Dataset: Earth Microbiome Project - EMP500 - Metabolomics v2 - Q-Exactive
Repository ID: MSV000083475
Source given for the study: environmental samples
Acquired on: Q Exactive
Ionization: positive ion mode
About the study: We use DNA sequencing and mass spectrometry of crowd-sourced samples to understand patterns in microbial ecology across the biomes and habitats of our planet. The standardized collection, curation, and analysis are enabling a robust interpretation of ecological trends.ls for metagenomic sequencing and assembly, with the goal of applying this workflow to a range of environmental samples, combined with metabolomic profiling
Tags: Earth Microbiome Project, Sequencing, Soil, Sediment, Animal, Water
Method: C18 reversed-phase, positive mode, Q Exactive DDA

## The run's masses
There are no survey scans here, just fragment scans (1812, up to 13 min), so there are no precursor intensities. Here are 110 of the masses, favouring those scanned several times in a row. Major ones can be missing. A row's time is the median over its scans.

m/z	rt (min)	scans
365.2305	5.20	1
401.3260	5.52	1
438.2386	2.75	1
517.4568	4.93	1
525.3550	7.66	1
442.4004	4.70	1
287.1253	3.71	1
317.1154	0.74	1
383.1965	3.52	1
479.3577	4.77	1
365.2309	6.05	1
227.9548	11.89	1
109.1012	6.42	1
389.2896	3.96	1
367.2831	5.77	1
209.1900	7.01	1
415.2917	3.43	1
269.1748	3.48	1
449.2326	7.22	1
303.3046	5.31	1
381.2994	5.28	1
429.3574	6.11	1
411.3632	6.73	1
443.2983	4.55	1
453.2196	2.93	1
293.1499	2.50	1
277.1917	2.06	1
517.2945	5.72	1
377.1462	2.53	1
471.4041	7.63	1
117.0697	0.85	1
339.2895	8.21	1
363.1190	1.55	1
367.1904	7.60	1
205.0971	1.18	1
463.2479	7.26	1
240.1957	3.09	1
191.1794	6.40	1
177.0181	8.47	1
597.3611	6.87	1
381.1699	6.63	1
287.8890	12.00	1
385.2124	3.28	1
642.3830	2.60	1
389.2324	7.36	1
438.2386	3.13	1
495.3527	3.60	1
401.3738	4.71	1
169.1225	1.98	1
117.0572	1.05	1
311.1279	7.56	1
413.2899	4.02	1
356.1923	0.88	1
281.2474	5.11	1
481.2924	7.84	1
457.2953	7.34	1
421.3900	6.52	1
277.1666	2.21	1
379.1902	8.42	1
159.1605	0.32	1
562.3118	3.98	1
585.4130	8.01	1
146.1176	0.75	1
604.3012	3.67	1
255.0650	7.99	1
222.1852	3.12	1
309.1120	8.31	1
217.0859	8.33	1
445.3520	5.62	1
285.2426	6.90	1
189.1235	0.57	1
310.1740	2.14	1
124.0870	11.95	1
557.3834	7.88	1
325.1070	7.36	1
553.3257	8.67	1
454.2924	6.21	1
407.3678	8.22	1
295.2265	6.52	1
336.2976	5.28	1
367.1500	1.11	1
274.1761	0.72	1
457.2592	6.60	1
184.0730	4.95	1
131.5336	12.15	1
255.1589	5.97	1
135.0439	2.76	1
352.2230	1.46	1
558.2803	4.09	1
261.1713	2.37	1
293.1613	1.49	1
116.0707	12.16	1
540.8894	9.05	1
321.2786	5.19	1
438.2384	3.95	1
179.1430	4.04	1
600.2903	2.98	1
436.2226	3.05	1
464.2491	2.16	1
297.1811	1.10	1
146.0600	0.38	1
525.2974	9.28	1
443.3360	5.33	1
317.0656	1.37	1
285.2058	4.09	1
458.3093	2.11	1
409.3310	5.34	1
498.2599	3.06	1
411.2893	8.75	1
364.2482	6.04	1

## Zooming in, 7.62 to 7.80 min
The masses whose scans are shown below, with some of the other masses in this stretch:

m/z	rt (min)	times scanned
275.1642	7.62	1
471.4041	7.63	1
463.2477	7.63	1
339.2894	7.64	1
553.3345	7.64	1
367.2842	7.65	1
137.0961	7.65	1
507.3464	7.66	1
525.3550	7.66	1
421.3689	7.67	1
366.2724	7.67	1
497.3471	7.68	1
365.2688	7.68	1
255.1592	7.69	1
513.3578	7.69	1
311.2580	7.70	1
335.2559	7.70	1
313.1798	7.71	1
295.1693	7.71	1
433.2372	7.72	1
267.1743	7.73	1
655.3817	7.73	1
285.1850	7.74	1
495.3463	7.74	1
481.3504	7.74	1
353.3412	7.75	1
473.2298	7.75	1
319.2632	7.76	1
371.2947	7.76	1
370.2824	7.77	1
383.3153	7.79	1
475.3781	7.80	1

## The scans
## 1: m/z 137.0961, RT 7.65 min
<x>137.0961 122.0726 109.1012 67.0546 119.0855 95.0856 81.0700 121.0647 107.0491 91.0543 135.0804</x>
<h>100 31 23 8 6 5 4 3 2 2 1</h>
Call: The ion is C9H13O+. Confidence 1.00.
Fragment ions:
67.0546 C5H7+ loss of C4H6O
81.0700 C6H9+ loss of C3H4O
91.0543 C7H7+ loss of C2H6O
95.0856 C7H11+ loss of C2H2O
107.0491 C7H7O+ loss of C2H6
109.1012 C8H13+ loss of CO
119.0855 C9H11+ loss of H2O
121.0647 C8H9O+ loss of CH4
122.0726 C8H10O+•
137.0961 C9H13O+ (precursor)

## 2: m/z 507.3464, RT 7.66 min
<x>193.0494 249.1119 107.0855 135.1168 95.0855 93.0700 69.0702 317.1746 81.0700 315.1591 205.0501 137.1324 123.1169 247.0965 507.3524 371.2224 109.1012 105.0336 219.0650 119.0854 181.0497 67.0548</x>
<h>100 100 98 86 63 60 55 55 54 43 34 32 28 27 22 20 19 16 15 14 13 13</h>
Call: Formula candidates: C33H47O4+, score 0.81. If C33H47O4+: assigned product ions: 371.2224 C23H31O4+, 317.1746 C19H25O4+, 315.1591 C19H23O4+, 249.1119 C14H17O4+, 247.0965 C14H15O4+, 219.0650 C12H11O4+, 205.0501 C11H9O4+, 193.0494 C10H9O4+, 181.0497 C9H9O4+, 137.1324 C10H17+, 119.0854 C9H11+, 109.1012 C8H13+, 107.0855 C8H11+, 105.0336 C7H5O+, 95.0855 C7H11+, 93.0700 C7H9+, 81.0700 C6H9+, 69.0702 C5H9+, 67.0548 C5H7+.

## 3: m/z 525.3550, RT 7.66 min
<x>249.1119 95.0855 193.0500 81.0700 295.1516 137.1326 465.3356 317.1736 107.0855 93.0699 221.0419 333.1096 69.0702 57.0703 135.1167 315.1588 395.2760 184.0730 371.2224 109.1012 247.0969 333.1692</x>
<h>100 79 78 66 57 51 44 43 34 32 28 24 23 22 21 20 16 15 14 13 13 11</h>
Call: Tentative composition C33H49O5+. Confidence 0.53.
Fragment ions:
57.0703 C4H9+
69.0702 C5H9+
81.0700 C6H9+
93.0699 C7H9+
95.0855 C7H11+
107.0855 C8H11+
109.1012 C8H13+
137.1326 C10H17+
193.0500 C10H9O4+
247.0969 C14H15O4+
249.1119 C14H17O4+
315.1588 C19H23O4+
333.1692 C19H25O5+
371.2224 C23H31O4+
465.3356 C31H45O3+ loss of C2H4O2

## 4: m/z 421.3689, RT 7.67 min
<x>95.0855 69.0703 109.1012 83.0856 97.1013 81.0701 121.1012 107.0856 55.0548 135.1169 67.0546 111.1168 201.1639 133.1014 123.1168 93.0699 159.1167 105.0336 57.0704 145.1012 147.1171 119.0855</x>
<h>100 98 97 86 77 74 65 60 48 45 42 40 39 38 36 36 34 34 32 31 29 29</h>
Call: Tentative composition C27H49O3+. Confidence 0.59.
Fragment ions:
55.0548 C4H7+
57.0704 C4H9+
67.0546 C5H7+
69.0703 C5H9+
81.0701 C6H9+
83.0856 C6H11+
93.0699 C7H9+
95.0855 C7H11+
97.1013 C7H13+
105.0336 C7H5O+
107.0856 C8H11+
109.1012 C8H13+
111.1168 C8H15+
119.0855 C9H11+
145.1012 C11H13+
147.1171 C11H15+
159.1167 C12H15+
201.1639 C15H21+

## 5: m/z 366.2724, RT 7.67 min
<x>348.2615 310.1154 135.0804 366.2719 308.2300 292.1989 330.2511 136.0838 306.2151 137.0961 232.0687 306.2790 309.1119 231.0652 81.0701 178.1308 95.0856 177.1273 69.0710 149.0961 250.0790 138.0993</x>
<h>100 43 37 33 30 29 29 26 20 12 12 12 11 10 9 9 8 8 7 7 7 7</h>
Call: The ion is C22H37O4+. What was isolated is the M+1 isotope of that ion.

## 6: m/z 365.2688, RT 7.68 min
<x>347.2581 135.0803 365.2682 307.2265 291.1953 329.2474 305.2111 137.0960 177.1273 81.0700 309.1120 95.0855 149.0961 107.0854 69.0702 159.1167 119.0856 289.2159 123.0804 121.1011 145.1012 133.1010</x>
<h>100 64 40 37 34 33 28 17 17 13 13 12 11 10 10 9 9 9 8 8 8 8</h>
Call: The ion is C22H37O4+. Confidence 0.99.
Fragment ions:
69.0702 C5H9+
81.0700 C6H9+
95.0855 C7H11+
107.0854 C8H11+
119.0856 C9H11+
123.0804 C8H11O+
135.0803 C9H11O+
137.0960 C9H13O+
145.1012 C11H13+
149.0961 C10H13O+
159.1167 C12H15+
177.1273 C12H17O+
289.2159 C19H29O2+ loss of C3H8O2
291.1953 C18H27O3+ loss of C4H10O
305.2111 C19H29O3+ loss of C3H8O
307.2265 C19H31O3+ loss of C3H6O
329.2474 C22H33O2+ loss of 2 H2O
347.2581 C22H35O3+ loss of H2O
365.2682 C22H37O4+ (precursor)

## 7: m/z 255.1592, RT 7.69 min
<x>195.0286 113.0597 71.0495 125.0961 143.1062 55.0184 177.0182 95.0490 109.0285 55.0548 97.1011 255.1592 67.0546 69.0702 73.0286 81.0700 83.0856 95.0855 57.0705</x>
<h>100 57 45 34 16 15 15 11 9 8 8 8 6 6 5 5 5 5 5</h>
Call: The ion is C14H23O4+. Confidence 0.98.
Fragment ions:
55.0184 C3H3O+
55.0548 C4H7+
57.0705 C4H9+
67.0546 C5H7+
69.0702 C5H9+
71.0495 C4H7O+
73.0286 C3H5O2+
81.0700 C6H9+
83.0856 C6H11+
95.0490 C6H7O+
95.0855 C7H11+
97.1011 C7H13+
109.0285 C6H5O2+
113.0597 C6H9O2+
125.0961 C8H13O+
143.1062 C8H15O2+
255.1592 C14H23O4+ (precursor)

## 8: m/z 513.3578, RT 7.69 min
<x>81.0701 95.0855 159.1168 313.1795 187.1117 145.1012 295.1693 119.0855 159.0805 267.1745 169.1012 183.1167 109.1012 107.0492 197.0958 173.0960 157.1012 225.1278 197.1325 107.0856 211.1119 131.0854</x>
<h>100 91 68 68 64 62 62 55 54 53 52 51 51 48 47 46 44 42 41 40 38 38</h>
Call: The ion is C32H49O5+. Confidence 0.97.
Fragment ions:
81.0701 C6H9+
95.0855 C7H11+
107.0492 C7H7O+
107.0856 C8H11+
109.1012 C8H13+
119.0855 C9H11+
131.0854 C10H11+
145.1012 C11H13+
157.1012 C12H13+
159.0805 C11H11O+
159.1168 C12H15+
169.1012 C13H13+
173.0960 C12H13O+
183.1167 C14H15+
187.1117 C13H15O+
197.0958 C14H13O+
197.1325 C15H17+
211.1119 C15H15O+
225.1278 C16H17O+
267.1745 C19H23O+
295.1693 C20H23O2+
313.1795 C20H25O3+

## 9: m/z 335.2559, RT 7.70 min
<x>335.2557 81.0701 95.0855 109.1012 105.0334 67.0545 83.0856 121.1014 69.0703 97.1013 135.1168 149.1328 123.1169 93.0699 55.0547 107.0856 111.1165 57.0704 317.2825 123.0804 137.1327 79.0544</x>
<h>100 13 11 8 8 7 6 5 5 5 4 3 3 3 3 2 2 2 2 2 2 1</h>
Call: Tentative composition C19H36NaO3+. Confidence 0.64.
Fragment ions:
55.0547 C4H7+
57.0704 C4H9+
67.0545 C5H7+
69.0703 C5H9+
79.0544 C6H7+
81.0701 C6H9+
83.0856 C6H11+
93.0699 C7H9+
95.0855 C7H11+
97.1013 C7H13+
107.0856 C8H11+
109.1012 C8H13+
111.1165 C8H15+
123.0804 C8H11O+
137.1327 C10H17+
149.1328 C11H17+
335.2557 C19H36NaO3+ (precursor)

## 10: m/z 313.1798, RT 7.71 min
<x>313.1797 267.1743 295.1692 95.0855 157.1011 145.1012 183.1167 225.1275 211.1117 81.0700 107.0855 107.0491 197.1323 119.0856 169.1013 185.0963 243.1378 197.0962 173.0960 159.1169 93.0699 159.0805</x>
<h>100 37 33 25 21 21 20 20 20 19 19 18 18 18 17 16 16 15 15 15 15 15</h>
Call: Level 3: related to the [M+H-H2O]+ ion of 7-hydroxy-1,4a-dimethyl-9-oxo-7-propan-2-yl-2,3,4,4b,5,6,10,10a-octahydrophenanthrene-1-carboxylic acid, CC(C)C1(O)C=C2C(=O)CC3C(C)(C(=O)O)CCCC3(C)C2CC1, with -H4 (-4.0313 Da). (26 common, 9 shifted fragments) That gives C20H25O3+. The formula is firmer than the structure.
Fragment ions:
81.0700 C6H9+
93.0699 C7H9+
95.0855 C7H11+
107.0855 C8H11+
119.0856 C9H11+
145.1012 C11H13+
157.1011 C12H13+
159.0805 C11H11O+
159.1169 C12H15+
169.1013 C13H13+
173.0960 C12H13O+
183.1167 C14H15+
185.0963 C13H13O+
197.0962 C14H13O+
197.1323 C15H17+
211.1117 C15H15O+
267.1743 C19H23O+ loss of CH2O2
295.1692 C20H23O2+ loss of H2O
313.1797 C20H25O3+ (precursor)

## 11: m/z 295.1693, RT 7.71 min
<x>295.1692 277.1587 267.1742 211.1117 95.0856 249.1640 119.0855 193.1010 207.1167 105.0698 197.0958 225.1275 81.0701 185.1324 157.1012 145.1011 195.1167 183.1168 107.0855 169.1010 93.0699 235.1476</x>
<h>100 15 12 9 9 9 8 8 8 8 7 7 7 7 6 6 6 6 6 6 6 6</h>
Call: The ion is C20H23O2+. Confidence 1.00.
Fragment ions:
81.0701 C6H9+
93.0699 C7H9+
95.0856 C7H11+
105.0698 C8H9+
107.0855 C8H11+
119.0855 C9H11+
145.1011 C11H13+
157.1012 C12H13+
169.1010 C13H13+
183.1168 C14H15+
185.1324 C14H17+
193.1010 C15H13+
195.1167 C15H15+
197.0958 C14H13O+ loss of C6H10O
207.1167 C16H15+ loss of C4H8O2
211.1117 C15H15O+ loss of C5H8O
225.1275 C16H17O+ loss of C4H6O
235.1476 C18H19+ loss of C2H4O2
249.1640 C19H21+ loss of CH2O2
267.1742 C19H23O+ loss of CO
277.1587 C20H21O+ loss of H2O
295.1692 C20H23O2+ (precursor)

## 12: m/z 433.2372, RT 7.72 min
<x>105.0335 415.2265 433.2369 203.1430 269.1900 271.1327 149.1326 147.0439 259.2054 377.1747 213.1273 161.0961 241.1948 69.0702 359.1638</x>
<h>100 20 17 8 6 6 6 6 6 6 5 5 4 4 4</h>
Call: The ion is C28H33O4+. Confidence 0.99.
Fragment ions:
69.0702 C5H9+
105.0335 C7H5O+
147.0439 C9H7O2+
149.1326 C11H17+
161.0961 C11H13O+
203.1430 C14H19O+
213.1273 C15H17O+
241.1948 C18H25+
259.2054 C18H27O+
269.1900 C19H25O+
271.1327 C17H19O3+
359.1638 C24H23O3+ loss of C4H10O
377.1747 C24H25O4+ loss of C4H8
415.2265 C28H31O3+ loss of H2O
433.2369 C28H33O4+ (precursor)

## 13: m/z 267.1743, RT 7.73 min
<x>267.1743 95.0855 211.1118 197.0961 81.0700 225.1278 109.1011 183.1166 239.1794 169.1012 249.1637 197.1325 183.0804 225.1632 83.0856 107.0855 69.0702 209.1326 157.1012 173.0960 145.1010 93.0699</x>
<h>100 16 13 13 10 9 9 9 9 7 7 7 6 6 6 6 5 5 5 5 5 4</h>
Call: The ion is C19H23O+. Confidence 1.00.
Fragment ions:
69.0702 C5H9+
81.0700 C6H9+
83.0856 C6H11+
93.0699 C7H9+
95.0855 C7H11+
107.0855 C8H11+
109.1011 C8H13+
145.1010 C11H13+
157.1012 C12H13+
169.1012 C13H13+ loss of C6H10O
173.0960 C12H13O+ loss of C7H10
183.0804 C13H11O+ loss of C6H12
183.1166 C14H15+ loss of C5H8O
197.0961 C14H13O+ loss of C5H10
197.1325 C15H17+ loss of C4H6O
209.1326 C16H17+ loss of C3H6O
211.1118 C15H15O+ loss of C4H8
225.1278 C16H17O+ loss of C3H6
225.1632 C17H21+ loss of C2H2O
239.1794 C18H23+ loss of CO
249.1637 C19H21+ loss of H2O
267.1743 C19H23O+ (precursor)

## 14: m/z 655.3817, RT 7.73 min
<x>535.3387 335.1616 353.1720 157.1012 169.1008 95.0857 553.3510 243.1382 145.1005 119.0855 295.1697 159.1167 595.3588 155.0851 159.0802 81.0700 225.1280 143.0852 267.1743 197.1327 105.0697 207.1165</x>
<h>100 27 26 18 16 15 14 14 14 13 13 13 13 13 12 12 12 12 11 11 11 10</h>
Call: Likely formula C36H56O9 ([M+Na]+, ion C36H56NaO9+). Confidence 0.99. Likely class: Prenol lipids.
Fragment ions:
81.0700 C6H9+
95.0857 C7H11+
105.0697 C8H9+
119.0855 C9H11+
143.0852 C11H11+
145.1005 C11H13+
155.0851 C12H11+
157.1012 C12H13+
159.0802 C11H11O+
159.1167 C12H15+
169.1008 C13H13+
197.1327 C15H17+
207.1165 C16H15+
225.1280 C16H17O+
243.1382 C16H19O2+
267.1743 C19H23O+
295.1697 C20H23O2+
335.1616 C20H24NaO3+
353.1720 C20H26NaO4+
535.3387 C32H48NaO5+
595.3588 C34H52NaO7+ loss of C2H4O2

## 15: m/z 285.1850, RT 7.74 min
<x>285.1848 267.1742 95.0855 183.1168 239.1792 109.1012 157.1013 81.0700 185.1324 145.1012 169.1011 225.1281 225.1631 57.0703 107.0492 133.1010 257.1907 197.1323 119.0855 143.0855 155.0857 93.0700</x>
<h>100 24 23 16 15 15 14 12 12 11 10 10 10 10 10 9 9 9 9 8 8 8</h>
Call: The ion is C19H25O2+. Confidence 1.00.
Fragment ions:
57.0703 C4H9+
81.0700 C6H9+
93.0700 C7H9+
95.0855 C7H11+
107.0492 C7H7O+
109.1012 C8H13+
119.0855 C9H11+
143.0855 C11H11+
145.1012 C11H13+
155.0857 C12H11+
157.1013 C12H13+
169.1011 C13H13+
183.1168 C14H15+
185.1324 C14H17+
197.1323 C15H17+ loss of C4H8O2
225.1281 C16H17O+ loss of C3H8O
225.1631 C17H21+ loss of C2H4O2
239.1792 C18H23+ loss of CH2O2
257.1907 C18H25O+ loss of CO
267.1742 C19H23O+ loss of H2O
285.1848 C19H25O2+ (precursor)

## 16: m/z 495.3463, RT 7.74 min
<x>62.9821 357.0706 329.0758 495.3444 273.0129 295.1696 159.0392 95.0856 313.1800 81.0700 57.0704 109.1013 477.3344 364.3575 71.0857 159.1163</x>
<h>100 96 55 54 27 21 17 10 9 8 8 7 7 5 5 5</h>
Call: Tentative composition C32H47O4+. A better scan would help confirm this. Much of the strong signal is not assigned to this ion.

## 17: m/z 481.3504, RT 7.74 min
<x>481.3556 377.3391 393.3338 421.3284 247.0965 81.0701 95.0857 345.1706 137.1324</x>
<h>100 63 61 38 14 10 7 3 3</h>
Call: Neutral losses: C2H4O2 to 421.3284. Low-mass fragments fit 137.1324 C10H17+, 95.0857 C7H11+, 81.0701 C6H9+.

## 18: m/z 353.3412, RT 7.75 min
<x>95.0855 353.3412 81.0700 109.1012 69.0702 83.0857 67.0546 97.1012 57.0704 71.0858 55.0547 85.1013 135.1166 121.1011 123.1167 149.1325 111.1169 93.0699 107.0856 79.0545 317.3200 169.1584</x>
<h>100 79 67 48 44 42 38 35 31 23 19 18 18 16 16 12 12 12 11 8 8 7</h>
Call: Likely the lipid FA 23:1 (C23H44O2, [M+H]+). Confidence 0.83.
Fragment ions:
55.0547 C4H7+
57.0704 C4H9+
67.0546 C5H7+
69.0702 C5H9+
71.0858 C5H11+
79.0545 C6H7+
81.0700 C6H9+
83.0857 C6H11+
85.1013 C6H13+
93.0699 C7H9+
95.0855 C7H11+
97.1012 C7H13+
107.0856 C8H11+
109.1012 C8H13+
111.1169 C8H15+
149.1325 C11H17+
169.1584 C11H21O+
317.3200 C23H41+ loss of 2 H2O
353.3412 C23H45O2+ (precursor)

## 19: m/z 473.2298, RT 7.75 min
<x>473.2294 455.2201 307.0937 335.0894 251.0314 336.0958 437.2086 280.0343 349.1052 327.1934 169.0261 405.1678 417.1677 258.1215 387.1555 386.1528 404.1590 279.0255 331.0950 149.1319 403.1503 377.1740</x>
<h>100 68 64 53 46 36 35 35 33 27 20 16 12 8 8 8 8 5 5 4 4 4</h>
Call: Likely formula C28H34O5 ([M+Na]+, ion C28H34NaO5+). This ion alone may not settle the call. Confidence 0.72.
Fragment ions:
149.1319 C11H17+
169.0261 C9H6NaO2+
251.0314 C13H8NaO4+
279.0255 C14H8NaO5+
280.0343 C14H9NaO5+•
307.0937 C17H16NaO4+
327.1934 C19H28NaO3+
331.0950 C19H16NaO4+
335.0894 C18H16NaO5+
336.0958 C18H17NaO5+•
349.1052 C19H18NaO5+
377.1740 C24H25O4+ loss of C4H9NaO
387.1555 C23H24NaO4+ loss of C5H10O
403.1503 C23H24NaO5+ loss of C5H10
404.1590 C23H25NaO5+•
405.1678 C23H26NaO5+ loss of C5H8
417.1677 C24H26NaO5+ loss of C4H8
455.2201 C28H32NaO4+ loss of H2O
473.2294 C28H34NaO5+ (precursor)

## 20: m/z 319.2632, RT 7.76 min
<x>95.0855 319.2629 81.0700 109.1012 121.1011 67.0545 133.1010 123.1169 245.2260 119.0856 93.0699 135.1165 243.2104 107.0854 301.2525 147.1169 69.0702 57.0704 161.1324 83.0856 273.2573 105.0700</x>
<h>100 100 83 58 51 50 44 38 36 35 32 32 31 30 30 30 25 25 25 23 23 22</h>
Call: The ion is C21H35O2+. Confidence 1.00.
Fragment ions:
57.0704 C4H9+
67.0545 C5H7+
69.0702 C5H9+
81.0700 C6H9+
83.0856 C6H11+
93.0699 C7H9+
95.0855 C7H11+
105.0700 C8H9+
107.0854 C8H11+
109.1012 C8H13+
119.0856 C9H11+
147.1169 C11H15+
161.1324 C12H17+
243.2104 C18H27+ loss of C3H8O2
245.2260 C18H29+ loss of C3H6O2
273.2573 C20H33+ loss of CH2O2
301.2525 C21H33O+ loss of H2O
319.2629 C21H35O2+ (precursor)

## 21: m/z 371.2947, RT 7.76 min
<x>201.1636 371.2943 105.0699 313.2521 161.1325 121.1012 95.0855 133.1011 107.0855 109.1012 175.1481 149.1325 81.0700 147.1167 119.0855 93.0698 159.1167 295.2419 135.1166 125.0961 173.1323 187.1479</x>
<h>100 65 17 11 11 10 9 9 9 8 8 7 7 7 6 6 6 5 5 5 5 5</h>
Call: The ion is C25H39O2+. Confidence 0.99.
Fragment ions:
81.0700 C6H9+
93.0698 C7H9+
95.0855 C7H11+
105.0699 C8H9+
107.0855 C8H11+
109.1012 C8H13+
119.0855 C9H11+
125.0961 C8H13O+
147.1167 C11H15+
149.1325 C11H17+
159.1167 C12H15+
161.1325 C12H17+
173.1323 C13H17+
175.1481 C13H19+
187.1479 C14H19+
201.1636 C15H21+
295.2419 C22H31+ loss of C3H8O2
313.2521 C22H33O+ loss of C3H6O
371.2943 C25H39O2+ (precursor)

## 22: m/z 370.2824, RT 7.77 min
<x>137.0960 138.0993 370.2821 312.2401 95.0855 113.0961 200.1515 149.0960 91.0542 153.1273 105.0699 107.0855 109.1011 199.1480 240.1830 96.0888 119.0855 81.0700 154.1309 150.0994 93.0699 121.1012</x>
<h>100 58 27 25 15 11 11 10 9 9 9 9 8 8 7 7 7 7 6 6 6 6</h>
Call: Low-mass fragments fit 153.1273 C10H17O+, 149.0960 C10H13O+, 137.0960 C9H13O+, 119.0855 C9H11+, 113.0961 C7H13O+, 109.1011 C8H13+, 107.0855 C8H11+, 105.0699 C8H9+, 95.0855 C7H11+, 93.0699 C7H9+, 91.0542 C7H7+, 81.0700 C6H9+.

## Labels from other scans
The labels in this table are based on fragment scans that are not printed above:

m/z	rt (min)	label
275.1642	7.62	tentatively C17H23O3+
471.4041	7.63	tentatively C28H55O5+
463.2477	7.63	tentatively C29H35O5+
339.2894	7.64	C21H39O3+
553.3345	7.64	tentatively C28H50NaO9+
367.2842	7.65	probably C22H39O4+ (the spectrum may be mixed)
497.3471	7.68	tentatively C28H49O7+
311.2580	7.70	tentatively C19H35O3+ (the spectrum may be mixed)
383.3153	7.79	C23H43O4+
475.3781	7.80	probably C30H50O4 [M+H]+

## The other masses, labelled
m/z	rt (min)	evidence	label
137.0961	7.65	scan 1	C9H13O+
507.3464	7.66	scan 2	unknown
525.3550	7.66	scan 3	tentatively C33H49O5+
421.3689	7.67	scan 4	tentatively C27H49O3+
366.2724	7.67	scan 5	perhaps an isotope peak of C22H37O4+
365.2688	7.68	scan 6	C22H37O4+
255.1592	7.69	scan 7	C14H23O4+
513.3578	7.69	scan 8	C32H49O5+
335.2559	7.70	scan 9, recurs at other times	tentatively C19H36NaO3+ (perhaps background, or a peak's tail)
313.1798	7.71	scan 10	C20H25O3+
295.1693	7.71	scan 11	C20H23O2+
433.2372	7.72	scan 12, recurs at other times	C28H33O4+ (perhaps background, or a peak's tail)
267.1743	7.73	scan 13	C19H23O+
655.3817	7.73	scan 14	probably C36H56O9 [M+Na]+
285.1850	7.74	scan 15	C19H25O2+
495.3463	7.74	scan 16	tentatively C32H47O4+ (the spectrum may be mixed)
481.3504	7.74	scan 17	unknown
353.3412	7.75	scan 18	likely FA 23:1, C23H44O2 [M+H]+
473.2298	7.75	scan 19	probably C28H34O5 [M+Na]+
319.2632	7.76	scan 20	C21H35O2+
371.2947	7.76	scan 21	C25H39O2+
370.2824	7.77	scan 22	unknown